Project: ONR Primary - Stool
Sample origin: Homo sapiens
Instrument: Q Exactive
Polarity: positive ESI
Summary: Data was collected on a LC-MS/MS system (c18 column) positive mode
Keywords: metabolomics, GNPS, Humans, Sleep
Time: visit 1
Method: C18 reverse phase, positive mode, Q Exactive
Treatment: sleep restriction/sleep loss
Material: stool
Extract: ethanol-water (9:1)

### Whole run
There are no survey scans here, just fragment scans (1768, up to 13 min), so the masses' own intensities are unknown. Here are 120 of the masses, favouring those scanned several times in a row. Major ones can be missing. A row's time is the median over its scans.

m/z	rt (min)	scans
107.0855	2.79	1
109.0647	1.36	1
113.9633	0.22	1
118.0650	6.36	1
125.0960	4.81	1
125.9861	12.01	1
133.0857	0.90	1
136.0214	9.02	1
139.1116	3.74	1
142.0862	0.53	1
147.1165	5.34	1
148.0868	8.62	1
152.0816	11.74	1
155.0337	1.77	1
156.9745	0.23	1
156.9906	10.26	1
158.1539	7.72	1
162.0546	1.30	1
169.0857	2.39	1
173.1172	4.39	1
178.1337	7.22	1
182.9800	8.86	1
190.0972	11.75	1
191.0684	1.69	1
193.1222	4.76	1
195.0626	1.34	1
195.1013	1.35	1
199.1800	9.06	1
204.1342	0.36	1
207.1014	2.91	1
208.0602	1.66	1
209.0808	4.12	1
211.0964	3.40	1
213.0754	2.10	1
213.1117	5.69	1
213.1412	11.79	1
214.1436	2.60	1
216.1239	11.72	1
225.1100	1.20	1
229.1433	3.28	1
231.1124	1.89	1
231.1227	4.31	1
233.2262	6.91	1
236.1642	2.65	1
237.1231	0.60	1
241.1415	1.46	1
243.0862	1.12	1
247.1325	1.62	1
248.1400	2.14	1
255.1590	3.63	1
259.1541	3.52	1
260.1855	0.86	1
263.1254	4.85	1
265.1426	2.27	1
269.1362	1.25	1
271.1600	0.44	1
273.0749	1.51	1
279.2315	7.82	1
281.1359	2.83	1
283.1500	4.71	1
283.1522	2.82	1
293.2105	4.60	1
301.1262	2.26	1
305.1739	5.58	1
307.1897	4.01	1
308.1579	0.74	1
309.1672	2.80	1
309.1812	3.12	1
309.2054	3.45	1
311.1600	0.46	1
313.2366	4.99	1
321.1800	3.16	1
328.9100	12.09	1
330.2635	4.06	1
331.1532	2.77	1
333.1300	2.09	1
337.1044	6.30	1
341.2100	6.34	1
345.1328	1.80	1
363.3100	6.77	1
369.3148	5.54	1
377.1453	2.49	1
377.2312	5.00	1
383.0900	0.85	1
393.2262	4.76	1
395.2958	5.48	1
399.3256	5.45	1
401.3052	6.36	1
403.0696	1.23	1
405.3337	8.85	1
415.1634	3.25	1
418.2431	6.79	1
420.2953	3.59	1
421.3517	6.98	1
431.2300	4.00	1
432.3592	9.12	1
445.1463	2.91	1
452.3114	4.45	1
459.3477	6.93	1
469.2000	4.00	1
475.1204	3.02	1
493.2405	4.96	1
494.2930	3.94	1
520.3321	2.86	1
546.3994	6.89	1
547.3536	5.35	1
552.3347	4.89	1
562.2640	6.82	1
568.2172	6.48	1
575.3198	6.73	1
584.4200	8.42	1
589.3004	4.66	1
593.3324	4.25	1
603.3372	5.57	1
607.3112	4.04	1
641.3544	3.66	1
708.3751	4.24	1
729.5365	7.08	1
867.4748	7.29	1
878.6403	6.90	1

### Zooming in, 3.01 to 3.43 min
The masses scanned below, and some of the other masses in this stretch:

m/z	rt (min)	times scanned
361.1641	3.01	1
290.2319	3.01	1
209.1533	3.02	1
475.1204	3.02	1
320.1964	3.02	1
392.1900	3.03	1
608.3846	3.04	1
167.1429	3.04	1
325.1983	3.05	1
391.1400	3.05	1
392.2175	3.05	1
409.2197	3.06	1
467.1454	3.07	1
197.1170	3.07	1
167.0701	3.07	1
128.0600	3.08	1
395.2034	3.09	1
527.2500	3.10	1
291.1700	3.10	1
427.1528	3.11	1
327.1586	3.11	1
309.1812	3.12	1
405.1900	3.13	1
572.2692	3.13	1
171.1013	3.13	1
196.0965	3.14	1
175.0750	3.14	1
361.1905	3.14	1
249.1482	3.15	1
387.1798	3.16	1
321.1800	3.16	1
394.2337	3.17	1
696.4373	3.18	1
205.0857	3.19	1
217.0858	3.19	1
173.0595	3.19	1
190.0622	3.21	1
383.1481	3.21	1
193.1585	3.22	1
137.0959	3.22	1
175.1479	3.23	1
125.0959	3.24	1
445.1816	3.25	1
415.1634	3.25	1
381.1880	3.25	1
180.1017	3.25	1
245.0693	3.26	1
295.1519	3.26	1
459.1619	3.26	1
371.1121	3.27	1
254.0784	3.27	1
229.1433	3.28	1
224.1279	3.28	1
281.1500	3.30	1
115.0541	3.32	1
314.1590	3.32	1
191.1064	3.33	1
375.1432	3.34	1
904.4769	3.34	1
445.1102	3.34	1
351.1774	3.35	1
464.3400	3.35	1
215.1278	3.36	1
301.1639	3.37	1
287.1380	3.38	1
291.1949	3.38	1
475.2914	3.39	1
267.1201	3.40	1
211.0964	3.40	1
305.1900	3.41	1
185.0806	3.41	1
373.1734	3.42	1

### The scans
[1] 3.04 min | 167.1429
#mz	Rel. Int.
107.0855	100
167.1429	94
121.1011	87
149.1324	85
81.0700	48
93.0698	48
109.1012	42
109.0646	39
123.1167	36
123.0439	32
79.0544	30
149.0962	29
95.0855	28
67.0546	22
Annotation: Losses from the precursor: H2O to 149.1324, C2H6O to 121.1011. Candidate ion formulas, none certain: C11H19O+ 0.96. Assuming C11H19O+: assigned product ions: 149.1324 C11H17+, 123.1167 C9H15+, 121.1011 C9H13+, 109.1012 C8H13+, 109.0646 C7H9O+, 107.0855 C8H11+, 95.0855 C7H11+, 93.0698 C7H9+, 81.0700 C6H9+, 79.0544 C6H7+, 67.0546 C5H7+. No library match.

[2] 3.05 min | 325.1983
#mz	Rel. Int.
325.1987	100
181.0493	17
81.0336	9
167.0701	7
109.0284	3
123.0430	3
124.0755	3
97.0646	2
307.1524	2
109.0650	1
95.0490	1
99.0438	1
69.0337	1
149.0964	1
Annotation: Small ions: 124.0755 C7H10NO+, 109.0650 C7H9O+, 109.0284 C6H5O2+, 99.0438 C5H7O2+, 97.0646 C6H9O+, 95.0490 C6H7O+, 81.0336 C5H5O+, 69.0337 C4H5O+. Formula: undetermined. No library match.

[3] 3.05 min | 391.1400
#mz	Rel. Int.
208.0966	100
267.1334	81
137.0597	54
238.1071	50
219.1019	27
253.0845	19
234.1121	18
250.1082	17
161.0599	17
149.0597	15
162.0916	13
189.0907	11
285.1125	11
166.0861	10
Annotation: Best ion formula, uncertain: C20H23O8+. This scan alone may not settle the call. Some main peaks are unassigned, so the spectrum may be mixed.

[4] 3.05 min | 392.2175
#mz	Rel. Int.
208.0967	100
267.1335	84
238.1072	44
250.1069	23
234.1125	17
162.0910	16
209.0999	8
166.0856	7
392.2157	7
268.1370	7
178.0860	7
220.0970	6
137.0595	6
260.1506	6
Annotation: Candidate ion formulas, none certain: C20H30N3O5+ 0.67. The first would be C20H29N3O5 as [M+H]+. Assuming C20H30N3O5+: fragment formulas: 267.1335 C13H19N2O4+, 250.1069 C13H16NO4+, 238.1072 C12H16NO4+, 234.1125 C13H16NO3+, 220.0970 C12H14NO3+, 208.0967 C11H14NO3+, 178.0860 C10H12NO2+, 166.0856 C9H12NO2+, 162.0910 C10H12NO+, 137.0595 C8H9O2+. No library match.

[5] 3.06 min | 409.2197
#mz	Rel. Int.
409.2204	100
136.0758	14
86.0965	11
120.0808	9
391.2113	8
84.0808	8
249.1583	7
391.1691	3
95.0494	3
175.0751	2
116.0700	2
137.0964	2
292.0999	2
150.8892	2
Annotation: Small ions: 137.0964 C9H13O+, 136.0758 C8H10NO+, 120.0808 C8H10N+, 95.0494 C6H7O+, 86.0965 C5H12N+, 84.0808 C5H10N+. Formula: undetermined. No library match.

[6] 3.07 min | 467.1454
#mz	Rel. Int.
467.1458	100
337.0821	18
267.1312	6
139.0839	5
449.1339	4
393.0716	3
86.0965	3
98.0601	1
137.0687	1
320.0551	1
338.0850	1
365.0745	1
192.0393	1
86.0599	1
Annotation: Small ions: 98.0601 C5H8NO+, 86.0965 C5H12N+. Formula: undetermined. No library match.

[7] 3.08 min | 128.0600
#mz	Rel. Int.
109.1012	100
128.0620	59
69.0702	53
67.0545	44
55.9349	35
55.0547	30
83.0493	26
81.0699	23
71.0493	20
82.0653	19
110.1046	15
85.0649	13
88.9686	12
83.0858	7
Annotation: Small ions: 83.0493 C5H7O+, 82.0653 C5H8N+, 71.0493 C4H7O+, 67.0545 C5H7+, 55.0547 C4H7+. Formula: undetermined. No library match.

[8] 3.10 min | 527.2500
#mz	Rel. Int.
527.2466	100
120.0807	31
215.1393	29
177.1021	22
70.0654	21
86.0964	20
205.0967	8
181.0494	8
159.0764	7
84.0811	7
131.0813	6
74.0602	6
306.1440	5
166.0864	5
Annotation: Small ions: 166.0864 C9H12NO2+, 159.0764 C6H11N2O3+, 131.0813 C5H11N2O2+, 120.0807 C8H10N+, 86.0964 C5H12N+, 84.0811 C5H10N+, 74.0602 C3H8NO+, 70.0654 C4H8N+. Formula: undetermined. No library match.

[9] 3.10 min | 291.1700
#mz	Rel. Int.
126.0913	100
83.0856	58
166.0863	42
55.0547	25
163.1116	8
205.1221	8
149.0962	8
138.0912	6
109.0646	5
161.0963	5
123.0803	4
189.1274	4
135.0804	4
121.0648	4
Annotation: Best ion formula, uncertain: C16H23N2O3+. Confidence 0.68.
Fragment ions: 55.0547 C4H7+; 83.0856 C6H11+; 109.0646 C7H9O+; 123.0803 C8H11O+; 126.0913 C7H12NO+; 135.0804 C9H11O+; 138.0912 C8H12NO+; 149.0962 C10H13O+; 161.0963 C11H13O+; 163.1116 C11H15O+; 166.0863 C9H12NO2+; 189.1274 C13H17O+; 205.1221 C13H17O2+ loss of C3H6N2O

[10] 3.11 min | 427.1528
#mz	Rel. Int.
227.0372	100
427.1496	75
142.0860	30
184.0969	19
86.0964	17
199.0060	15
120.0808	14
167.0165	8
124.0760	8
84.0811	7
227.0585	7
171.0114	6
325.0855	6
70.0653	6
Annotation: Candidate ion formulas, none certain: C19H27N2O7S+ 0.62. The first would be C19H26N2O7S as [M+H]+. Assuming C19H27N2O7S+: peaks explained: 325.0855 C14H17N2O5S+, 227.0585 C7H15O6S+, 227.0372 C10H11O4S+, 199.0060 C8H7O4S+, 184.0969 C9H14NO3+, 171.0114 C7H7O3S+, 167.0165 C8H7O2S+, 142.0860 C7H12NO2+, 124.0760 C7H10NO+, 120.0808 C8H10N+, 86.0964 C5H12N+, 84.0811 C5H10N+, 70.0653 C4H8N+. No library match.

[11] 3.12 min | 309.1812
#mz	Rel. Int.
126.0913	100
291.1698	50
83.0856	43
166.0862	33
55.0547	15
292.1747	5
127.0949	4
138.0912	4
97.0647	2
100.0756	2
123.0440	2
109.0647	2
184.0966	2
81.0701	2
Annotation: Losses from the precursor: H2O to 291.1698. Candidate ion formulas, none certain: C16H25N2O4+ 0.87. The first would be C16H24N2O4 as [M+H]+. Assuming C16H25N2O4+: fragments: 291.1698 C16H23N2O3+, 166.0862 C9H12NO2+, 126.0913 C7H12NO+, 83.0856 C6H11+, 55.0547 C4H7+. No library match.

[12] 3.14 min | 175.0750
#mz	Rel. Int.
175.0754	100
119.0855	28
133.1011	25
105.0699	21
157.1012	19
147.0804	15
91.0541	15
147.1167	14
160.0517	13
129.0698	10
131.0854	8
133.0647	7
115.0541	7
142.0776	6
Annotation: Losses from the precursor: CO to 147.0804, C2H2O to 133.0647, CO2 to 131.0854, CH2O2 to 129.0698. Small ions: 131.0854 C10H11+, 129.0698 C10H9+, 119.0855 C9H11+, 115.0541 C9H7+, 105.0699 C8H9+, 91.0541 C7H7+. Formula: undetermined. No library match.

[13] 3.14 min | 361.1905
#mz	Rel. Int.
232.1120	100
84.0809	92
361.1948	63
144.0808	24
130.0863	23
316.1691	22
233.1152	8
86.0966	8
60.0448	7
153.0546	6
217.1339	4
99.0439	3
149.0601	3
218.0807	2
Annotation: Losses from the precursor: CH3NO to 316.1691. Candidate ion formulas, none certain: C23H25N2O2+ 0.65. The first would be C23H24N2O2 as [M+H]+. Assuming C23H25N2O2+: assigned ions: 316.1691 C22H22NO+, 232.1120 C17H14N+, 217.1339 C13H17N2O+, 144.0808 C10H10N+, 130.0863 C6H12NO2+, 86.0966 C5H12N+, 84.0809 C5H10N+, 60.0448 C2H6NO+. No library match.

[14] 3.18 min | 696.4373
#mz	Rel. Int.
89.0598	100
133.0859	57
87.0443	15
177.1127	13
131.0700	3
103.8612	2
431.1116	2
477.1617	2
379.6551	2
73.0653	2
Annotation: Tentatively HO-PEG15-OH, OCCOCCOCCOCCOCCOCCOCCOCCOCCOCCOCCOCCOCCOCCOCCO (C30H62O16, [M+NH4]+). Confidence 0.54.
Candidates for C30H62O16 [M+NH4]+, with the chance of each: HO-PEG15-OH, OCCOCCOCCOCCOCCOCCOCCOCCOCCOCCOCCOCCOCCOCCOCCO (0.54); none of these (0.46)
Fragment ions: 87.0443 C4H7O2+; 89.0598 C4H9O2+; 133.0859 C6H13O3+; 177.1127 C8H17O4+

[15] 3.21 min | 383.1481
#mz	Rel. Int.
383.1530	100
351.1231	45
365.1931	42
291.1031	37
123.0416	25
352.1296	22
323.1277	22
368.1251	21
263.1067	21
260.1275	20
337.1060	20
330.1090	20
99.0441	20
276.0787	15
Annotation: Losses from the precursor: CH4O to 351.1231, C2H6O to 337.1060, C2H4O2 to 323.1277. Small ions: 99.0441 C5H7O2+. Formula: undetermined. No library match.

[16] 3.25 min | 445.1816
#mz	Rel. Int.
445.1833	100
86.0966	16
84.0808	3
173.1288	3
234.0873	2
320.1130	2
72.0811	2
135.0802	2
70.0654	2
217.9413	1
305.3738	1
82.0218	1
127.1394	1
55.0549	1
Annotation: Small ions: 173.1288 C8H17N2O2+, 135.0802 C9H11O+, 86.0966 C5H12N+, 84.0808 C5H10N+, 72.0811 C4H10N+, 70.0654 C4H8N+. Formula: undetermined. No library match.

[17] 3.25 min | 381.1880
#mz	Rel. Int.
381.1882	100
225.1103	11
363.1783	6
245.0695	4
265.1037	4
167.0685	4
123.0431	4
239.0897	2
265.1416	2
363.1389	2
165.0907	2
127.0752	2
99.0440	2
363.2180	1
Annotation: Losses from the precursor: H2O to 363.1783. Small ions: 127.0752 C7H11O2+, 99.0440 C5H7O2+. Formula: undetermined. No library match.

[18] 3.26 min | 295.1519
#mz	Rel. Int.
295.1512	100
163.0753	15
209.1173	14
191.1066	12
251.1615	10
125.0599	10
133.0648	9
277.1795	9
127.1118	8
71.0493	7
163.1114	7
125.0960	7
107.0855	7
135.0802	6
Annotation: Likely formula C14H24O5 ([M+Na]+, ion C14H24NaO5+). Confidence 0.78.
Fragment ions: 71.0493 C4H7O+; 107.0855 C8H11+; 125.0599 C7H9O2+; 125.0960 C8H13O+; 127.1118 C8H15O+; 133.0648 C9H9O+; 135.0802 C9H11O+; 163.1114 C11H15O+; 191.1066 C12H15O2+; 209.1173 C12H17O3+; 251.1615 C13H24NaO3+ loss of CO2; 295.1512 precursor

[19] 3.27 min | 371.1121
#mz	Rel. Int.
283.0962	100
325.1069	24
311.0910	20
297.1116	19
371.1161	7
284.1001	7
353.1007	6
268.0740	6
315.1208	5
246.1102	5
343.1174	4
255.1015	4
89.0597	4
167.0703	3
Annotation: Likely formula C20H18O7 ([M+H]+, ion C20H19O7+). Confidence 0.84.
Fragment ions: 283.0962 C17H15O4+ loss of C3H4O3; 297.1116 C18H17O4+ loss of C2H2O3; 311.0910 C18H15O5+ loss of C2H4O2; 325.1069 C19H17O5+ loss of CH2O2; 343.1174 C19H19O6+ loss of CO; 353.1007 C20H17O6+ loss of H2O; 371.1161 precursor

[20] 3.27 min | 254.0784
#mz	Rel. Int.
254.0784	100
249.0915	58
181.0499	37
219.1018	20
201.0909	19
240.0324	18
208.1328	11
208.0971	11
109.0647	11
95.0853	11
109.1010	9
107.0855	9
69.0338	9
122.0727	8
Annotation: Small ions: 109.0647 C7H9O+, 107.0855 C8H11+, 95.0853 C7H11+, 69.0338 C4H5O+. Formula: undetermined. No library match.

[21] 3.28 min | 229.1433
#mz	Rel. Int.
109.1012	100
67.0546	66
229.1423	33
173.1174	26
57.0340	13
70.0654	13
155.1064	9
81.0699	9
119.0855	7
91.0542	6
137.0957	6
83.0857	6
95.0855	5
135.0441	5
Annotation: Small ions: 173.1174 C9H17O3+, 155.1064 C9H15O2+, 137.0957 C9H13O+, 109.1012 C8H13+, 95.0855 C7H11+, 83.0857 C6H11+, 81.0699 C6H9+, 70.0654 C4H8N+, 67.0546 C5H7+, 57.0340 C3H5O+. Formula: undetermined. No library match.

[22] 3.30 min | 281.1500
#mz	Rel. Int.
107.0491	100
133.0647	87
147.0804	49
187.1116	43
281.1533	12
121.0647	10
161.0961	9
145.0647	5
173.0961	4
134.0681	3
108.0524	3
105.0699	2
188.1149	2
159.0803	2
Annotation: Small ions: 121.0647 C8H9O+, 107.0491 C7H7O+. Candidate ion formulas, none certain: C14H21N2O4+ 0.47. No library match.

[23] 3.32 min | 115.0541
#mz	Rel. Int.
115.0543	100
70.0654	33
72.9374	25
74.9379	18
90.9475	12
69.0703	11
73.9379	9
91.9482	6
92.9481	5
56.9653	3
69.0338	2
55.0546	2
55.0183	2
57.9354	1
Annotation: Formula: undetermined. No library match.

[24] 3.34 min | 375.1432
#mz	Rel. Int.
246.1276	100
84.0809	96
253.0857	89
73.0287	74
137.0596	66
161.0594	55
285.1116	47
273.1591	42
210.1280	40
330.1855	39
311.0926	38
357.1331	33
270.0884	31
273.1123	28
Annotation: Losses from the precursor: H2O to 357.1331. Small ions: 84.0809 C5H10N+, 73.0287 C3H5O2+. Formula: undetermined. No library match.

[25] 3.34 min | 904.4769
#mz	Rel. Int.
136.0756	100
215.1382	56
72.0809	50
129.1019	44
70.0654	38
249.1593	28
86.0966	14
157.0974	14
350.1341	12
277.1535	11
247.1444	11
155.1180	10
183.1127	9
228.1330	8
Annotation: Small ions: 157.0974 C7H13N2O2+, 155.1180 C8H15N2O+, 136.0756 C8H10NO+, 129.1019 C6H13N2O+, 86.0966 C5H12N+, 72.0809 C4H10N+, 70.0654 C4H8N+. Formula: undetermined. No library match.

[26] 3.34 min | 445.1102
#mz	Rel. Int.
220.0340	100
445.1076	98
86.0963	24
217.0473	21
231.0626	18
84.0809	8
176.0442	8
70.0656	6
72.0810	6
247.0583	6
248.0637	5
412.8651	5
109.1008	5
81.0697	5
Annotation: Small ions: 86.0963 C5H12N+, 84.0809 C5H10N+, 72.0810 C4H10N+, 70.0656 C4H8N+. Formula: undetermined. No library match.

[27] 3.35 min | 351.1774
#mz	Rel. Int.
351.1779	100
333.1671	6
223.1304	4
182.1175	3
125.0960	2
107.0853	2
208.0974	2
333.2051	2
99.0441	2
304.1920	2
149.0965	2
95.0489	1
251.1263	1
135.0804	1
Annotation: Best ion formula, uncertain: C17H28NaO6+. Confidence 0.80.
Fragment ions: 95.0489 C6H7O+; 99.0441 C5H7O2+; 107.0853 C8H11+; 125.0960 C8H13O+; 135.0804 C9H11O+; 149.0965 C10H13O+; 223.1304 C11H20NaO3+; 251.1263 C12H20NaO4+; 333.1671 C17H26NaO5+ loss of H2O; 351.1779 precursor

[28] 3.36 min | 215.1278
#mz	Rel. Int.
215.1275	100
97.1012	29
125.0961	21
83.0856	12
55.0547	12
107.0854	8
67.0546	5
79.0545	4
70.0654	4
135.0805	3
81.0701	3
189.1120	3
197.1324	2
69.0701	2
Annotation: Losses from the precursor: C5H8O4 to 83.0856. Small ions: 125.0961 C8H13O+, 107.0854 C8H11+, 97.1012 C7H13+, 83.0856 C6H11+, 81.0701 C6H9+, 79.0545 C6H7+, 70.0654 C4H8N+, 69.0701 C5H9+, 67.0546 C5H7+, 55.0547 C4H7+. Formula: undetermined. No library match.

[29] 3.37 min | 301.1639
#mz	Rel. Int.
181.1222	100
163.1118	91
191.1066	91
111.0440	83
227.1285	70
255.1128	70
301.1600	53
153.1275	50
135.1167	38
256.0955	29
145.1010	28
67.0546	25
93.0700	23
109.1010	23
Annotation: Candidate ion formulas, none certain: C15H25O6+ 0.64. The first would be C15H24O6 as [M+H]+. Assuming C15H25O6+: peaks explained: 227.1285 C12H19O4+, 191.1066 C12H15O2+, 181.1222 C11H17O2+, 163.1118 C11H15O+, 153.1275 C10H17O+, 145.1010 C11H13+, 135.1167 C10H15+, 111.0440 C6H7O2+, 109.1010 C8H13+, 93.0700 C7H9+, 67.0546 C5H7+. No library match.

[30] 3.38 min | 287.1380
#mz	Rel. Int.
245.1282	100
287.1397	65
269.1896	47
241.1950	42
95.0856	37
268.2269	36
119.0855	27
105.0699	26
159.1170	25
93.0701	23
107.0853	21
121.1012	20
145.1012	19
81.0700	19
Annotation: Best ion formula, uncertain: C16H19N2O3+. Another ion of the same compound would help confirm this. Confidence 0.80.
Fragment ions: 81.0700 C6H9+; 93.0701 C7H9+; 95.0856 C7H11+; 105.0699 C8H9+; 107.0853 C8H11+; 119.0855 C9H11+; 121.1012 C9H13+; 145.1012 C11H13+; 159.1170 C12H15+; 245.1282 C14H17N2O2+ loss of C2H2O; 287.1397 precursor

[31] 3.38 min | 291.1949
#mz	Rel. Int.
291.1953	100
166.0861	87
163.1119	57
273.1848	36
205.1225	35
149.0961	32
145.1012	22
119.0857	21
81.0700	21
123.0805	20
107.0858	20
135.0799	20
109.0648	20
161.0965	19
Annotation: Ion formula C18H27O3+; adduct and structure open. Confidence 0.99.
Fragment ions: 81.0700 C6H9+; 107.0858 C8H11+; 109.0648 C7H9O+; 119.0857 C9H11+; 123.0805 C8H11O+; 135.0799 C9H11O+; 145.1012 C11H13+; 149.0961 C10H13O+; 161.0965 C11H13O+; 163.1119 C11H15O+; 205.1225 C13H17O2+ loss of C5H10O; 273.1848 C18H25O2+ loss of H2O; 291.1953 precursor

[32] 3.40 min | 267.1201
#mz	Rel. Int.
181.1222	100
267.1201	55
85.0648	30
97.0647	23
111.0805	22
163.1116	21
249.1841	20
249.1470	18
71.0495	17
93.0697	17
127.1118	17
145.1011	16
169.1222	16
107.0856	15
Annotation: Likely formula C12H20O5 ([M+Na]+, ion C12H20NaO5+). This scan alone may not settle the call. Confidence 0.71.
Fragment ions: 71.0495 C4H7O+; 85.0648 C5H9O+; 93.0697 C7H9+; 97.0647 C6H9O+; 107.0856 C8H11+; 111.0805 C7H11O+; 127.1118 C8H15O+; 145.1011 C11H13+; 163.1116 C11H15O+; 169.1222 C10H17O2+ loss of C2H3NaO3; 181.1222 C11H17O2+ loss of CH3NaO3; 267.1201 precursor

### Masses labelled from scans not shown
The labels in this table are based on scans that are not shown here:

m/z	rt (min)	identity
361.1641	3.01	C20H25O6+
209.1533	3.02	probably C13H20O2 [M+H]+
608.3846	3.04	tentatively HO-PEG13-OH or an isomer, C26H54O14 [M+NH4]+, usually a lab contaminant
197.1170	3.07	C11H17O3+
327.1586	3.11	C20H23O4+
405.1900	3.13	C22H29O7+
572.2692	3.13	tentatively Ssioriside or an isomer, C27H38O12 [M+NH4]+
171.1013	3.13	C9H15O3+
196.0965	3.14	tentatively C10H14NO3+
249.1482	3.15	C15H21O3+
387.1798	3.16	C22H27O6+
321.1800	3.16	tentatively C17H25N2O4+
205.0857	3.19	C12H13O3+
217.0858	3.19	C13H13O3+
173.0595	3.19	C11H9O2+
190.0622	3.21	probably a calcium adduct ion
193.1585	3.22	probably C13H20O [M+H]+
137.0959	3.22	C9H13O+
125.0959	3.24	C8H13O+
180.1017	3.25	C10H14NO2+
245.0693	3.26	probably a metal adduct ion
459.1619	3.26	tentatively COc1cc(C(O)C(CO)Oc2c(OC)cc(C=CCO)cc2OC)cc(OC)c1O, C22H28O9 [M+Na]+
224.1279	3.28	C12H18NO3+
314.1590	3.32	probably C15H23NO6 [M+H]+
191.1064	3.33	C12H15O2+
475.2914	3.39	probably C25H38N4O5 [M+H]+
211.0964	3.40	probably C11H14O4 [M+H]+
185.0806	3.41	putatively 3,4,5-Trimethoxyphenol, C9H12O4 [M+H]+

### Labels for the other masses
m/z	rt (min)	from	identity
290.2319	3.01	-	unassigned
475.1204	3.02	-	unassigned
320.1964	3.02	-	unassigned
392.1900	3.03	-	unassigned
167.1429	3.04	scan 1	unassigned
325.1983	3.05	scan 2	unassigned
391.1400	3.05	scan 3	tentatively C20H23O8+ (the spectrum may be mixed)
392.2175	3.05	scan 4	unassigned
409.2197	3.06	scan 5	unassigned
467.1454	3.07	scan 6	unassigned
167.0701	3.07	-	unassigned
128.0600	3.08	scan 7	unassigned
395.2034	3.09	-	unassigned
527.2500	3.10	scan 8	unassigned
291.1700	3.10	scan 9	tentatively C16H23N2O3+
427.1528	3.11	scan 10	unassigned
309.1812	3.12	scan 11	unassigned
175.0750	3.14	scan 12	unassigned
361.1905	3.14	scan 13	unassigned
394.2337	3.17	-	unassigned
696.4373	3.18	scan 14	tentatively HO-PEG15-OH, C30H62O16 [M+NH4]+, usually a lab contaminant
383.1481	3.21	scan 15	unassigned
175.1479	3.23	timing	probably [M+H-H2O]+ of the molecule that gives 193.1585 (C13H20O)
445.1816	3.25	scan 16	unassigned
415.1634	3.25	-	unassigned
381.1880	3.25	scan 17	unassigned
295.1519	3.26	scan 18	probably C14H24O5 [M+Na]+
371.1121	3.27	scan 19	probably C20H18O7 [M+H]+
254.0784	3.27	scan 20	unassigned
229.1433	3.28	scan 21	unassigned
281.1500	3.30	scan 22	unassigned
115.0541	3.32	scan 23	unassigned
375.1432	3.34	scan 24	unassigned
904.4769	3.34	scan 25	unassigned
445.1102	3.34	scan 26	unassigned
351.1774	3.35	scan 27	tentatively C17H28NaO6+
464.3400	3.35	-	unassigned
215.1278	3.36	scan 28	unassigned
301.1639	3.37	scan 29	unassigned
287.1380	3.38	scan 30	tentatively C16H19N2O3+
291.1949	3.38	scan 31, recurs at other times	C18H27O3+ (perhaps background, or a peak's tail)
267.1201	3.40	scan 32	probably C12H20O5 [M+Na]+
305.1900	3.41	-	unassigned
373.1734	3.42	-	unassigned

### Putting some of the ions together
- At 3.22 min, 2 masses probably come from one molecule, C13H20O: 193.1585 [M+H]+ and 175.1479 [M+H-H2O]+.